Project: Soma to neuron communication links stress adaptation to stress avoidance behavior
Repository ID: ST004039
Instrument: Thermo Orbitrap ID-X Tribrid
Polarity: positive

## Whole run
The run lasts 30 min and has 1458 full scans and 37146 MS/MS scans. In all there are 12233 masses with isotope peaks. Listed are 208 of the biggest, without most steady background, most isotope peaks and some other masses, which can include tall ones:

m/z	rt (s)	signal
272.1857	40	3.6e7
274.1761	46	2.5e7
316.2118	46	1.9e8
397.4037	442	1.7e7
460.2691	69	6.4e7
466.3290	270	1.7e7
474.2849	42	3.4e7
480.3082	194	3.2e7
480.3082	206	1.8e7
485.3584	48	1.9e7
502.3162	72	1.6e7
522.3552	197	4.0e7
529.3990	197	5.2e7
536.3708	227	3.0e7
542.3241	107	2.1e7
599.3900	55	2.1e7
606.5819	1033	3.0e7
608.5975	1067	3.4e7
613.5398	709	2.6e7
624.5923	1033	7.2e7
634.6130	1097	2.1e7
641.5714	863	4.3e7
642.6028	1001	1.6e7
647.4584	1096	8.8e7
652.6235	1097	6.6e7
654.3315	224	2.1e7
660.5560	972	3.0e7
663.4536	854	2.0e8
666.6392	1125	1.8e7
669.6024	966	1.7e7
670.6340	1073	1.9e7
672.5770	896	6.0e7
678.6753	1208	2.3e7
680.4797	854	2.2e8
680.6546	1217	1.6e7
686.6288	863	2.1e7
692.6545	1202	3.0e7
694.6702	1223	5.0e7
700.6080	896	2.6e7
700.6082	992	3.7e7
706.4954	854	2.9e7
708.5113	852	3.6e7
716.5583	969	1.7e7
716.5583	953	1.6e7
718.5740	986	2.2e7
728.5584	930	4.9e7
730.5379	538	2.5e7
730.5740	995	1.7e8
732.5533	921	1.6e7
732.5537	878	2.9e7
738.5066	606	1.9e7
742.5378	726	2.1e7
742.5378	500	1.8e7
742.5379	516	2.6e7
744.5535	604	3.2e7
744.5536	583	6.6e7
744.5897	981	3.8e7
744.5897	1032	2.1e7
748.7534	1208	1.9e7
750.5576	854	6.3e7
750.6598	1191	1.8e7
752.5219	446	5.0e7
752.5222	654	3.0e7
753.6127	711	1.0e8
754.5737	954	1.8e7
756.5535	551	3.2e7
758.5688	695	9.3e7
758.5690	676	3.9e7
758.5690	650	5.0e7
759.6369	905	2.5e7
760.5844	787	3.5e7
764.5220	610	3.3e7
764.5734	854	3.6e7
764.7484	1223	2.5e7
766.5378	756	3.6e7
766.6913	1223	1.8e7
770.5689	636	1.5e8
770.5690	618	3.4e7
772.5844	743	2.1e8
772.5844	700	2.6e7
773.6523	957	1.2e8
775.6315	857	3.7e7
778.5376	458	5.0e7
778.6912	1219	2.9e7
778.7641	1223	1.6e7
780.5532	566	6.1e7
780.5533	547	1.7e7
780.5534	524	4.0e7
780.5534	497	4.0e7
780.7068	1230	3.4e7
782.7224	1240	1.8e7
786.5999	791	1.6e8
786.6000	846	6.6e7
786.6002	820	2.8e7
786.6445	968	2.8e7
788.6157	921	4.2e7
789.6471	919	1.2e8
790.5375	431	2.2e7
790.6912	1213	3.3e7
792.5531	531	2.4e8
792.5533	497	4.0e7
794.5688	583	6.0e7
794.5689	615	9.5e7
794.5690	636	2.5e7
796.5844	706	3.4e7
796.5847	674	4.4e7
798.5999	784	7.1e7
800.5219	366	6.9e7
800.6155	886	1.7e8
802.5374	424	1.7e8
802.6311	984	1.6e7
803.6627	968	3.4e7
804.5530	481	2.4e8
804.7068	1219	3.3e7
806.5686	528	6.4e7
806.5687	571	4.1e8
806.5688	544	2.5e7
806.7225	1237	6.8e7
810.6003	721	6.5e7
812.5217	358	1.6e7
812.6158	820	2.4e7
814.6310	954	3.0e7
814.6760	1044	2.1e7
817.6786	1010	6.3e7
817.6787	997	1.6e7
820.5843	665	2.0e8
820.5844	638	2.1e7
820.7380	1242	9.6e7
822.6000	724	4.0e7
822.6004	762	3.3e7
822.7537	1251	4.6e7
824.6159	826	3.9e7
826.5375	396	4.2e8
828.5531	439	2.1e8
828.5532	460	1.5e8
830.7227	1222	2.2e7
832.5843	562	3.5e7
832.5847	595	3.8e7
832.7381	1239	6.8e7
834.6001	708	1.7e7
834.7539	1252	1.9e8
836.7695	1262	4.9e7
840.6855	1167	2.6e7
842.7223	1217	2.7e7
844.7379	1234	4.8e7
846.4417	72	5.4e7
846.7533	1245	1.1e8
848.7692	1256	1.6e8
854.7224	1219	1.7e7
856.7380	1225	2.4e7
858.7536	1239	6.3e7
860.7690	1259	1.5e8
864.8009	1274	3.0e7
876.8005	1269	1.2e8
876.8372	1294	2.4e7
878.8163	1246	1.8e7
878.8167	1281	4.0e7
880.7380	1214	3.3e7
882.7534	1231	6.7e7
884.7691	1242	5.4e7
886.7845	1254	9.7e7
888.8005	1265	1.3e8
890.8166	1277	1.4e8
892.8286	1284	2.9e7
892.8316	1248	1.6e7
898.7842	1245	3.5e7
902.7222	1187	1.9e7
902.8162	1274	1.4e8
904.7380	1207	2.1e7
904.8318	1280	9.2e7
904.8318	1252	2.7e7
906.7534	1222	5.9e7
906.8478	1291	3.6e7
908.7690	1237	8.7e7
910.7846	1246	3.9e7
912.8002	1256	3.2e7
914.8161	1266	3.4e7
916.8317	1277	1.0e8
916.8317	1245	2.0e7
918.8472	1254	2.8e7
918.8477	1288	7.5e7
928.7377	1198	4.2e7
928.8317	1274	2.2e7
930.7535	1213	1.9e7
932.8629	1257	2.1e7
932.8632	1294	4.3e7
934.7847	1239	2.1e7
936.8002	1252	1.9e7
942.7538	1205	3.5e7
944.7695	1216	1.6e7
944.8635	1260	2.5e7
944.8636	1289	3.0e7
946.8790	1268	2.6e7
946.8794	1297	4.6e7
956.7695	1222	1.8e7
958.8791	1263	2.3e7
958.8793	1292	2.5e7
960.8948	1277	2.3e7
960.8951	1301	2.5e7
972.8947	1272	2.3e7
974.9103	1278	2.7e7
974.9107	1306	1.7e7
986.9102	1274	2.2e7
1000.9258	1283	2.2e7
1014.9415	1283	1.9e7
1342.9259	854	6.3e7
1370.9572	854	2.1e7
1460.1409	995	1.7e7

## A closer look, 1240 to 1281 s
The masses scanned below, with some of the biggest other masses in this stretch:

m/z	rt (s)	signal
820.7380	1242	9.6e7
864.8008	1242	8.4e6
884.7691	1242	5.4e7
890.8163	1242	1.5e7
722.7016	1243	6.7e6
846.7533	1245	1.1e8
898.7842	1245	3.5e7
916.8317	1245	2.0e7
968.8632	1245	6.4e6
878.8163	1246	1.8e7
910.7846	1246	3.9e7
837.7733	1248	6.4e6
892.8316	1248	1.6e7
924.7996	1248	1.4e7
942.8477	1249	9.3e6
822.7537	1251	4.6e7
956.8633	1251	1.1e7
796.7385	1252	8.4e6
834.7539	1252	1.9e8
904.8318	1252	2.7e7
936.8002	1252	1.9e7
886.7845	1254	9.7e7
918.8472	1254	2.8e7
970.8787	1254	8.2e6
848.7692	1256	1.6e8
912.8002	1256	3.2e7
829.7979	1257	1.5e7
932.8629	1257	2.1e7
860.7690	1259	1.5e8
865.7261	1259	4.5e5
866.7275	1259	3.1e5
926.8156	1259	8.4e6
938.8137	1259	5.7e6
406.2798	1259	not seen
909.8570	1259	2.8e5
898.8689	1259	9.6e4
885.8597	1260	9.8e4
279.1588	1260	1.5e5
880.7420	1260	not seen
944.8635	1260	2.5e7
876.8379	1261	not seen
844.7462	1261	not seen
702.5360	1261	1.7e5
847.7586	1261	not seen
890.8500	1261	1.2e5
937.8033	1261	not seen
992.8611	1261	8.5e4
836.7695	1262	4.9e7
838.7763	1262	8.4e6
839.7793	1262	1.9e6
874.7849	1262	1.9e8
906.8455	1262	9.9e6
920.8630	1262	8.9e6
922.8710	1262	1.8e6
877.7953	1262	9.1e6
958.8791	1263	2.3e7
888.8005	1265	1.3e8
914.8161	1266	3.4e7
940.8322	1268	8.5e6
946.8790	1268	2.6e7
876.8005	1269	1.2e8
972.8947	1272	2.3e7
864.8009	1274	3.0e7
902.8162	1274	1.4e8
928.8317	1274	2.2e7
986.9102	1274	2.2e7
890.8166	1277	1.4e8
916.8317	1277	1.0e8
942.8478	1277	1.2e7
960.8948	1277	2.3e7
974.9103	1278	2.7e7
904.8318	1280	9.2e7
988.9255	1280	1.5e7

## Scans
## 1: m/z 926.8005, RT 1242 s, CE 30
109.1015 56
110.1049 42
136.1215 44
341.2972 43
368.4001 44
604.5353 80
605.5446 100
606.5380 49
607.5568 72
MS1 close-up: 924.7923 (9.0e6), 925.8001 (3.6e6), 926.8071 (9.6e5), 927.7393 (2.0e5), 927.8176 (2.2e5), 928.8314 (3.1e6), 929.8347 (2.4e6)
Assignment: Best ion formula, uncertain: C59H106NO6+. What was isolated is the M+2 isotope of that ion.

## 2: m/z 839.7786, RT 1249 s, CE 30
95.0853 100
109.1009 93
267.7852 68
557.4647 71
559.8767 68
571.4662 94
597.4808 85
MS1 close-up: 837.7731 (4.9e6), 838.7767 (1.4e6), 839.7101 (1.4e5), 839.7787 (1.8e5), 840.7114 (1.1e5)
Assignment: Best ion formula, uncertain: C51H103N2O6+. This ion alone may not settle the call.
Fragment ions: m/z 95.0853 C7H11+; m/z 109.1009 C8H13+; m/z 571.4662 C32H63N2O6+

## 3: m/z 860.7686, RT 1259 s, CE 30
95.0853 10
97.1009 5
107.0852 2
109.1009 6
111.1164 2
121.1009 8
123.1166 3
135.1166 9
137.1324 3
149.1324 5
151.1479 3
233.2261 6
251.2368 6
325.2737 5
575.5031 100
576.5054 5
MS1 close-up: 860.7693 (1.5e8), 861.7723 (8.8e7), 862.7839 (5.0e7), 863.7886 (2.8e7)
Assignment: Level 3: TG 51:3 | C54H98O6 | [M+NH4]+. Only the total of carbons and double bonds is known.
Fragment ions: m/z 95.0853 C7H11+; m/z 97.1009 C7H13+; m/z 109.1009 C8H13+; m/z 121.1009 C9H13+; m/z 135.1166 C10H15+; m/z 149.1324 C11H17+; m/z 233.2261 C17H29+; m/z 251.2368 C17H31O+; m/z 325.2737 C20H37O3+; m/z 575.5031 C37H67O4+

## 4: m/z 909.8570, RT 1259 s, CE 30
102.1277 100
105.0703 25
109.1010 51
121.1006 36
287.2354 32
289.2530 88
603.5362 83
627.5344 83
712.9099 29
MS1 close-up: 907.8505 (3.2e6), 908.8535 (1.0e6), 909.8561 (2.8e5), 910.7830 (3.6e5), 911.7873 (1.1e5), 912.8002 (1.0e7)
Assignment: Best ion formula, uncertain: C56H113N2O6+. This ion alone may not settle the call.

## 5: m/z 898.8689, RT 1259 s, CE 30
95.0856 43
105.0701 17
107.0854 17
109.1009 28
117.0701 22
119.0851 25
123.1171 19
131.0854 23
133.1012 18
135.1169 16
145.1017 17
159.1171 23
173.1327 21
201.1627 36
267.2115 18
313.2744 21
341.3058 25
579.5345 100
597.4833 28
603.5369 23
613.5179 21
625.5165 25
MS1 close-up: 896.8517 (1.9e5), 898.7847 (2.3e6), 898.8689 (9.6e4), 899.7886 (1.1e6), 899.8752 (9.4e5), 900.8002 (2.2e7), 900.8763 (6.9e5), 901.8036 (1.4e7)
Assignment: Fragments with one fitting formula: 135.1169 C10H15+, 133.1012 C10H13+, 131.0854 C10H11+, 119.0851 C9H11+, 117.0701 C9H9+, 109.1009 C8H13+, 107.0854 C8H11+, 105.0701 C8H9+, 95.0856 C7H11+. No formula scored well. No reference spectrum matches. The spectrum may be mixed.

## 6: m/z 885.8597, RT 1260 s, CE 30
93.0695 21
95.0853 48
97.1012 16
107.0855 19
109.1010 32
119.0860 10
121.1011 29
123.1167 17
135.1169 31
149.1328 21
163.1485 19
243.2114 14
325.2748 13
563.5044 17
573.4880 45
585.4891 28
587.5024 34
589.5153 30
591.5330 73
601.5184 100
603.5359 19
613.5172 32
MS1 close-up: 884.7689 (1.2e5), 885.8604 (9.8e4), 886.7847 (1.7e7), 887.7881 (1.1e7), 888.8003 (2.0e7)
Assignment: Fragments with one fitting formula: 135.1169 C10H15+, 123.1167 C9H15+, 121.1011 C9H13+, 109.1010 C8H13+, 107.0855 C8H11+, 97.1012 C7H13+, 95.0853 C7H11+, 93.0695 C7H9+. No formula scored well. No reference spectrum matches.

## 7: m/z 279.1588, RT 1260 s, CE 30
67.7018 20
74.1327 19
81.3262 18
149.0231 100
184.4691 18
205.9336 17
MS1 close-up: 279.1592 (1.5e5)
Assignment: Ion C16H23O4+, likely [M+H]+ of C16H22O4; structure open. A better scan would help confirm this.
Fragment ions: m/z 149.0231 C8H5O3+
Chance of each structure for C16H22O4 [M+H]+: Dibutyl phthalate, CCCCOC(=O)c1ccccc1C(=O)OCCCC 29%; Diisobutyl phthalate, CC(C)COC(=O)c1ccccc1C(=O)OCC(C)C 15%; Octyl hydrogen phthalate, CCCCCCCCOC(=O)c1ccccc1C(=O)O 4%; something else 52%

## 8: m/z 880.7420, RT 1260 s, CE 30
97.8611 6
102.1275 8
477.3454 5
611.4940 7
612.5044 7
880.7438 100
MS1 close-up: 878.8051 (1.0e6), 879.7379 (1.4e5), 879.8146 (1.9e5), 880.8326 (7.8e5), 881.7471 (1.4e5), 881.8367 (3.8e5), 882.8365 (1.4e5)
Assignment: Best ion formula, uncertain: C55H100NaO6+. What was isolated is the M+1 isotope of that ion.

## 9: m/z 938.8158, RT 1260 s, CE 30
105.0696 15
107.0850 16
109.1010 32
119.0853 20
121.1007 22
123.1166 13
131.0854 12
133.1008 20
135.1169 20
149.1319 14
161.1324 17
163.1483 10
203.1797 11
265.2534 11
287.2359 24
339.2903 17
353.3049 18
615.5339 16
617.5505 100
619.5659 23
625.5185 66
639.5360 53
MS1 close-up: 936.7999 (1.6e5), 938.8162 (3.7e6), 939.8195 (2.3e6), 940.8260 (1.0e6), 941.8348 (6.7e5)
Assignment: Lipid: TG 57:6 (C60H104O6, [M+NH4]+).
Fragment ions: m/z 105.0696 C8H9+; m/z 107.0850 C8H11+; m/z 109.1010 C8H13+; m/z 119.0853 C9H11+; m/z 121.1007 C9H13+; m/z 123.1166 C9H15+; m/z 131.0854 C10H11+; m/z 133.1008 C10H13+; m/z 135.1169 C10H15+; m/z 149.1319 C11H17+; m/z 161.1324 C12H17+; m/z 163.1483 C12H19+; m/z 203.1797 C15H23+; m/z 287.2359 C20H31O+; m/z 353.3049 C22H41O3+; m/z 615.5339 C40H71O4+; m/z 617.5505 C40H73O4+; m/z 619.5659 C40H75O4+; m/z 625.5185 C41H69O4+

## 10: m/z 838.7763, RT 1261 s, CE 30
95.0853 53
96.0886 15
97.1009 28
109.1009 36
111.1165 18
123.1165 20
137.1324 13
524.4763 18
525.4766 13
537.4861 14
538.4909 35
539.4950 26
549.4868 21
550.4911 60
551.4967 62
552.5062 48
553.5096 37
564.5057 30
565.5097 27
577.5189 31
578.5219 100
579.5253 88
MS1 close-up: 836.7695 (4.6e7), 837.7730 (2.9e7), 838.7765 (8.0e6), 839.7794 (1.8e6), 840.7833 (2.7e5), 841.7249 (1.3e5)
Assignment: The ion is C52H102NO6+. What was isolated is the M+2 isotope of that ion.

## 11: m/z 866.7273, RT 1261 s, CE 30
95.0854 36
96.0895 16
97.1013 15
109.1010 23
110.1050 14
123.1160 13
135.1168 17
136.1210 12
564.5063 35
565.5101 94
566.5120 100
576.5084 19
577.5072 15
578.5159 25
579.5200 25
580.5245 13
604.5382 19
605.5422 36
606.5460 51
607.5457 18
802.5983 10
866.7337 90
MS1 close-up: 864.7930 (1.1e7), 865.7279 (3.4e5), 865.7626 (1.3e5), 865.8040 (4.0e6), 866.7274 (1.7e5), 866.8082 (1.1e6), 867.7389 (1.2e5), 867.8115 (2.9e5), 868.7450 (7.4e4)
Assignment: Best ion formula, uncertain: C54H98NaO6+. What was isolated is the M+1 isotope of that ion. The spectrum may be mixed.

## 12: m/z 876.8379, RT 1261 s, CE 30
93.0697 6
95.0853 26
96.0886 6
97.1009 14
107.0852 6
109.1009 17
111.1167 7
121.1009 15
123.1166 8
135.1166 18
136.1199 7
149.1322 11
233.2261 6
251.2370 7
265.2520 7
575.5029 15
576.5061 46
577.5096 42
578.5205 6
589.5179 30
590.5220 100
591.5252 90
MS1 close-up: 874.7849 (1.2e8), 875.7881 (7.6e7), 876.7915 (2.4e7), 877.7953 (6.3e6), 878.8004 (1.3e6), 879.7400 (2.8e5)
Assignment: Best ion formula, uncertain: C56H110NO5+. This ion alone may not settle the call.

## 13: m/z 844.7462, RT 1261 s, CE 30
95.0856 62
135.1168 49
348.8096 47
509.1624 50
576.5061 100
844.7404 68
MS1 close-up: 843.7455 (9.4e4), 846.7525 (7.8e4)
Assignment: Best ion formula, uncertain: C54H99O6+. What was isolated is the M+1 isotope of that ion.

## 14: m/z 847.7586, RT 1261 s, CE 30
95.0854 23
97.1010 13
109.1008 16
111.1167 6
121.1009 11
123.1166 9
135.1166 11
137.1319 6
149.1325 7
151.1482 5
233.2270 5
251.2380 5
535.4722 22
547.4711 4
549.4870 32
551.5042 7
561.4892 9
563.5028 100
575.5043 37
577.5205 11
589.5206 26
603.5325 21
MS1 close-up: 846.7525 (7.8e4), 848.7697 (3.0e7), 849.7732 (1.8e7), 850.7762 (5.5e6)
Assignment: Best ion formula, uncertain: C53H100NO6+. What was isolated is the M+1 isotope of that ion.

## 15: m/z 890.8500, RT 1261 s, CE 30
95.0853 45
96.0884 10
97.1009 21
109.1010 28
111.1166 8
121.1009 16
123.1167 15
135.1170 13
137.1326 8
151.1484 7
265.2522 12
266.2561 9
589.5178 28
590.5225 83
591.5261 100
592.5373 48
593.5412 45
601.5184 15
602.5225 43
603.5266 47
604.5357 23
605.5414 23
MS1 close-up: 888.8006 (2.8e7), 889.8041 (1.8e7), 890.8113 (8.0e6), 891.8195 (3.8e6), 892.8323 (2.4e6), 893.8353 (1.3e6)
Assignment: Fragments with one fitting formula: 137.1326 C10H17+, 135.1170 C10H15+, 123.1167 C9H15+, 121.1009 C9H13+, 111.1166 C8H15+, 109.1010 C8H13+, 97.1009 C7H13+, 95.0853 C7H11+. No formula scored well. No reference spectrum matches.

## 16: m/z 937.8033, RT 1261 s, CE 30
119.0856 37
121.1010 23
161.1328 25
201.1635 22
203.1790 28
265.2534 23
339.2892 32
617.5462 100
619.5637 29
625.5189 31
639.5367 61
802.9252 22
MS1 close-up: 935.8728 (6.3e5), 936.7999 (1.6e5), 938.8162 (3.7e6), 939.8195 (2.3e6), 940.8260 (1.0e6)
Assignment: Best ion formula, uncertain: C60H106NO6+. What was isolated is the M+1 isotope of that ion.

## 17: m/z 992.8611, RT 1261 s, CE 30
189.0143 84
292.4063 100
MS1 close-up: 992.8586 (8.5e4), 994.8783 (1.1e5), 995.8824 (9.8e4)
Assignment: Best ion formula, uncertain: C64H114NO6+. A better scan would help confirm this. Some main peaks are unassigned, so the spectrum may be mixed.

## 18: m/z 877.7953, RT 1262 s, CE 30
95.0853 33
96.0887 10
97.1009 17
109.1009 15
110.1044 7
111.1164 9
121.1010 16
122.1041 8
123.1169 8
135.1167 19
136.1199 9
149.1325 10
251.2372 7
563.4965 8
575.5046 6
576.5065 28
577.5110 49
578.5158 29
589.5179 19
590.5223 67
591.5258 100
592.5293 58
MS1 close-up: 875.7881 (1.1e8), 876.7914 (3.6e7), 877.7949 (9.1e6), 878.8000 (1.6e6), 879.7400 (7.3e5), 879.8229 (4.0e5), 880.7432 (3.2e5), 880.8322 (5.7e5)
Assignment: The ion is C54H105N2O6+. This ion alone may not settle the call.
Fragment ions: m/z 95.0853 C7H11+; m/z 97.1009 C7H13+; m/z 109.1009 C8H13+; m/z 111.1164 C8H15+; m/z 121.1010 C9H13+; m/z 123.1169 C9H15+; m/z 135.1167 C10H15+; m/z 149.1325 C11H17+; m/z 251.2372 C17H31O+; m/z 589.5179 C38H69O4+; m/z 592.5293 C37H70NO4+

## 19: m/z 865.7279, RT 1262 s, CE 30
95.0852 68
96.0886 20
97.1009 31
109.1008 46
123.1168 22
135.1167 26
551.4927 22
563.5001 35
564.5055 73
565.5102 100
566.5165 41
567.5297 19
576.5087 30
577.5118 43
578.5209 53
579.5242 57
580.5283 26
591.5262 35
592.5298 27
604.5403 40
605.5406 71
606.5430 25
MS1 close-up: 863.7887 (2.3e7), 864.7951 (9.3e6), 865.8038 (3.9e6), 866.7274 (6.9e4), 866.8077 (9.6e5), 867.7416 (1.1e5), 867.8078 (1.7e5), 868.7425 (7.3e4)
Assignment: Appears at about the same time as scan 3, and together they fit one molecule, C54H98O6, as [M+NH4]+ there and [M+Na]+ here. That would make the ion C54H98NaO6+.

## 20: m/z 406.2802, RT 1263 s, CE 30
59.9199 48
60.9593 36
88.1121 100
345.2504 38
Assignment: Best ion formula, uncertain: C20H40NO7+. A better scan would help confirm this.
Fragment ions: m/z 88.1121 C5H14N+

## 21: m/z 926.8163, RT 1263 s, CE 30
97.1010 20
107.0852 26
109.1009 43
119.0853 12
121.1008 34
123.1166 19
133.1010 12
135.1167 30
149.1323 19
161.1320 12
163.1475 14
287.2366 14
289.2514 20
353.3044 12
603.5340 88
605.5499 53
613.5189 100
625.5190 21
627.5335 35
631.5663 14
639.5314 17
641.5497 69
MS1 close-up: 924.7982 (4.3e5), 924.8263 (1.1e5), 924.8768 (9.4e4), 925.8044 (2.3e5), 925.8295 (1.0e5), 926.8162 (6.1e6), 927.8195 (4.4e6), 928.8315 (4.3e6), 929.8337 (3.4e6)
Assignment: triacylglycerol; TG 56:5; C59H104O6; [M+NH4]+.
Fragment ions: m/z 97.1010 C7H13+; m/z 107.0852 C8H11+; m/z 109.1009 C8H13+; m/z 119.0853 C9H11+; m/z 121.1008 C9H13+; m/z 123.1166 C9H15+; m/z 133.1010 C10H13+; m/z 135.1167 C10H15+; m/z 149.1323 C11H17+; m/z 161.1320 C12H17+; m/z 163.1475 C12H19+; m/z 287.2366 C20H31O+; m/z 289.2514 C20H33O+; m/z 353.3044 C22H41O3+; m/z 603.5340 C39H71O4+; m/z 605.5499 C39H73O4+; m/z 613.5189 C40H69O4+; m/z 625.5190 C41H69O4+; m/z 627.5335 C41H71O4+; m/z 631.5663 C41H75O4+; m/z 641.5497 C42H73O4+

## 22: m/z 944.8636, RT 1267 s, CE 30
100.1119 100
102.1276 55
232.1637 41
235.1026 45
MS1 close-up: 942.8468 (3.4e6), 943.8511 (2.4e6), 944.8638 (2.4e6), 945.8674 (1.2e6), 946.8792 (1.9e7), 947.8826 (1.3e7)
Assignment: Best ion formula, uncertain: C60H114NO6+. Class: Glycerolipids.

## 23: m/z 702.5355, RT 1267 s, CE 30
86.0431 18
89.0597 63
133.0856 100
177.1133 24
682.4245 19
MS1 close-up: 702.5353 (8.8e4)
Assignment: Ion C35H76NO12+, likely [M+NH4]+ of C35H72O12; structure open.
Fragment ions: m/z 89.0597 C4H9O2+; m/z 133.0856 C6H13O3+

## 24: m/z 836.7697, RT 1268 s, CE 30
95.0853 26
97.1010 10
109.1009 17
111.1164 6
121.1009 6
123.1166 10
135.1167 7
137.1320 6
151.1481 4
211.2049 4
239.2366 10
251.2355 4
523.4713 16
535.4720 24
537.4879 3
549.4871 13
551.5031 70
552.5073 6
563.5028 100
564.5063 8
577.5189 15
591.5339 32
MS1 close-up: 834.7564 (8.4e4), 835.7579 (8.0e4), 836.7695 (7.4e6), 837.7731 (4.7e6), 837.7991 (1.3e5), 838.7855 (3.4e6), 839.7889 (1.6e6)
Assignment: triacylglycerol; TG 49:1; C52H98O6; [M+NH4]+.
Fragment ions: m/z 95.0853 C7H11+; m/z 97.1010 C7H13+; m/z 109.1009 C8H13+; m/z 111.1164 C8H15+; m/z 121.1009 C9H13+; m/z 123.1166 C9H15+; m/z 135.1167 C10H15+; m/z 137.1320 C10H17+; m/z 151.1481 C11H19+; m/z 211.2049 C14H27O+; m/z 239.2366 C16H31O+; m/z 523.4713 C33H63O4+; m/z 535.4720 C34H63O4+; m/z 549.4871 C35H65O4+; m/z 551.5031 C35H67O4+; m/z 563.5028 C36H67O4+; m/z 577.5189 C37H69O4+; m/z 591.5339 C38H71O4+

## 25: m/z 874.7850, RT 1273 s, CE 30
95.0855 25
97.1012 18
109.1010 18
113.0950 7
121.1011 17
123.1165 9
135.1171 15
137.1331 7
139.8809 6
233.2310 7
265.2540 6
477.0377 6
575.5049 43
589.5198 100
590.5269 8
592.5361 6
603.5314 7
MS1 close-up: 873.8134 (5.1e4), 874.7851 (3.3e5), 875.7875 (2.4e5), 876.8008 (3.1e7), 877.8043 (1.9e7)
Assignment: [M+NH4]+ of TG 52:3, C55H100O6 (rule-based lipid annotation). Only the total of carbons and double bonds is known.
Fragment ions: m/z 95.0855 C7H11+; m/z 97.1012 C7H13+; m/z 109.1010 C8H13+; m/z 113.0950 C7H13O+; m/z 121.1011 C9H13+; m/z 123.1165 C9H15+; m/z 135.1171 C10H15+; m/z 137.1331 C10H17+

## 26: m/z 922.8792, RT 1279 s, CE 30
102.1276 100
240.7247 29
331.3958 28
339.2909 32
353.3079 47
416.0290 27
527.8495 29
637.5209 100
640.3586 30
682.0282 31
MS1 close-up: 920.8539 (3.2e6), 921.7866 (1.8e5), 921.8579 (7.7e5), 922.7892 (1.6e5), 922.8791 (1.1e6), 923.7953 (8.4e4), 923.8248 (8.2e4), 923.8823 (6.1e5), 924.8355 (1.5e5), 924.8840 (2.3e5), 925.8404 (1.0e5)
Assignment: Best ion formula, uncertain: C58H116NO6+.

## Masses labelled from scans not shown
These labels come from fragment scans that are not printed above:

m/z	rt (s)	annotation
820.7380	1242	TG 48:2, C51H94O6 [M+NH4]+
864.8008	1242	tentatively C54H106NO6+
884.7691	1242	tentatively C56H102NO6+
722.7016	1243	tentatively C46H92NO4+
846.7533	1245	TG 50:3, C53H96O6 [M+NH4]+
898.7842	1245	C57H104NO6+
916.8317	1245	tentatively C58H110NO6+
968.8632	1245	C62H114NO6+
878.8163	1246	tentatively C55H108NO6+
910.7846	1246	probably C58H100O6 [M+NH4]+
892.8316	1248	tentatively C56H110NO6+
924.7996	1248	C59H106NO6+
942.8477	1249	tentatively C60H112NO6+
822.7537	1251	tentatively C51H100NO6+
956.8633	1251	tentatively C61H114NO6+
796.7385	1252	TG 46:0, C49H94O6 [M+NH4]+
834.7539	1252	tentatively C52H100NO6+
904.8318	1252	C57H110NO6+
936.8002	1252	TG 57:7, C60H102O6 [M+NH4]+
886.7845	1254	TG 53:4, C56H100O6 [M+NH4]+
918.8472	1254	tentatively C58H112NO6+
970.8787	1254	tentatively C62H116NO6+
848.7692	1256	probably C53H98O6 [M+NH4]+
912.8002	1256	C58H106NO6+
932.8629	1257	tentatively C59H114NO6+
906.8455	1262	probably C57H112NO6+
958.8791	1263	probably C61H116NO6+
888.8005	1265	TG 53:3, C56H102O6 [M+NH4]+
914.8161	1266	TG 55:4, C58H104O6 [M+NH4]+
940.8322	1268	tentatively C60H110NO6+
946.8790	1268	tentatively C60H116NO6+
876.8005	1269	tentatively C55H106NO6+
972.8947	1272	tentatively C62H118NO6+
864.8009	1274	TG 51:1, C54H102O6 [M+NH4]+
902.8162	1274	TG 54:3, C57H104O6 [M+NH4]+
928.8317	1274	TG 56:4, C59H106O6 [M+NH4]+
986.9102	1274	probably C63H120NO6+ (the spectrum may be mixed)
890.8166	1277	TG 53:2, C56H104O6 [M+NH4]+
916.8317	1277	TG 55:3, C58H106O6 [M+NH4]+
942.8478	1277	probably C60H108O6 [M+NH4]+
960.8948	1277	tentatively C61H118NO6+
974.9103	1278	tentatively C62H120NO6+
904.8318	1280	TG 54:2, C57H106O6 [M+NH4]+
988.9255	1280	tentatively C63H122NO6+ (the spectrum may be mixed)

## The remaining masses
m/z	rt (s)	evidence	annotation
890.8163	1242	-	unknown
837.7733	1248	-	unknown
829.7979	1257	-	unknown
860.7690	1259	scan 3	TG 51:3, C54H98O6 [M+NH4]+
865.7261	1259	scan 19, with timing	probably [M+Na]+ of the molecule that gives 860.7690 (TG 51:3)
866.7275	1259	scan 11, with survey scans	probably an isotope peak of 865.7261
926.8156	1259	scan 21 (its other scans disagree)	TG 56:5, C59H104O6 [M+NH4]+
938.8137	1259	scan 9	TG 57:6, C60H104O6 [M+NH4]+
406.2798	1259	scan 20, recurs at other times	tentatively C20H40NO7+ (not in the survey scan, so doubtful) (perhaps background, or a peak's tail)
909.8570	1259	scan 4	tentatively C56H113N2O6+
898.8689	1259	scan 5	unknown
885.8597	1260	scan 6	unknown
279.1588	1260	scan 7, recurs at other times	probably C16H22O4 [M+H]+ (perhaps background, or a peak's tail)
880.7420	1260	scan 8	perhaps an isotope peak of C55H100NaO6+ (not in the survey scan, so doubtful)
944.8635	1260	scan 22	tentatively C60H114NO6+
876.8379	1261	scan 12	tentatively C56H110NO5+ (not in the survey scan, so doubtful)
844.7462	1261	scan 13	perhaps an isotope peak of C54H99O6+ (not in the survey scan, so doubtful)
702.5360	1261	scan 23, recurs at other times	probably C35H72O12 [M+NH4]+ (perhaps background, or a peak's tail)
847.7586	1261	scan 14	perhaps an isotope peak of C53H100NO6+ (not in the survey scan, so doubtful)
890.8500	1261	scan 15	unknown
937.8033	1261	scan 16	perhaps an isotope peak of C60H106NO6+ (not in the survey scan, so doubtful)
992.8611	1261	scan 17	tentatively C64H114NO6+ (the spectrum may be mixed)
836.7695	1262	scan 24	TG 49:1, C52H98O6 [M+NH4]+
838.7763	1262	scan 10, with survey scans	probably an isotope peak of 836.7695
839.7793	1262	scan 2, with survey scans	probably an isotope peak of 836.7695, and not the ion that its scan alone suggests
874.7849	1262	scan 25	TG 52:3, C55H100O6 [M+NH4]+
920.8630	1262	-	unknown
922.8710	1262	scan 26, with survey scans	probably an isotope peak of 920.8630, and not the ion that its scan alone suggests
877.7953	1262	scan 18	probably C54H105N2O6+

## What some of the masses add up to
- At 1259 s, 2 masses probably come from one molecule, TG 51:3 (C54H98O6): 860.7690 [M+NH4]+ and 865.7261 [M+Na]+.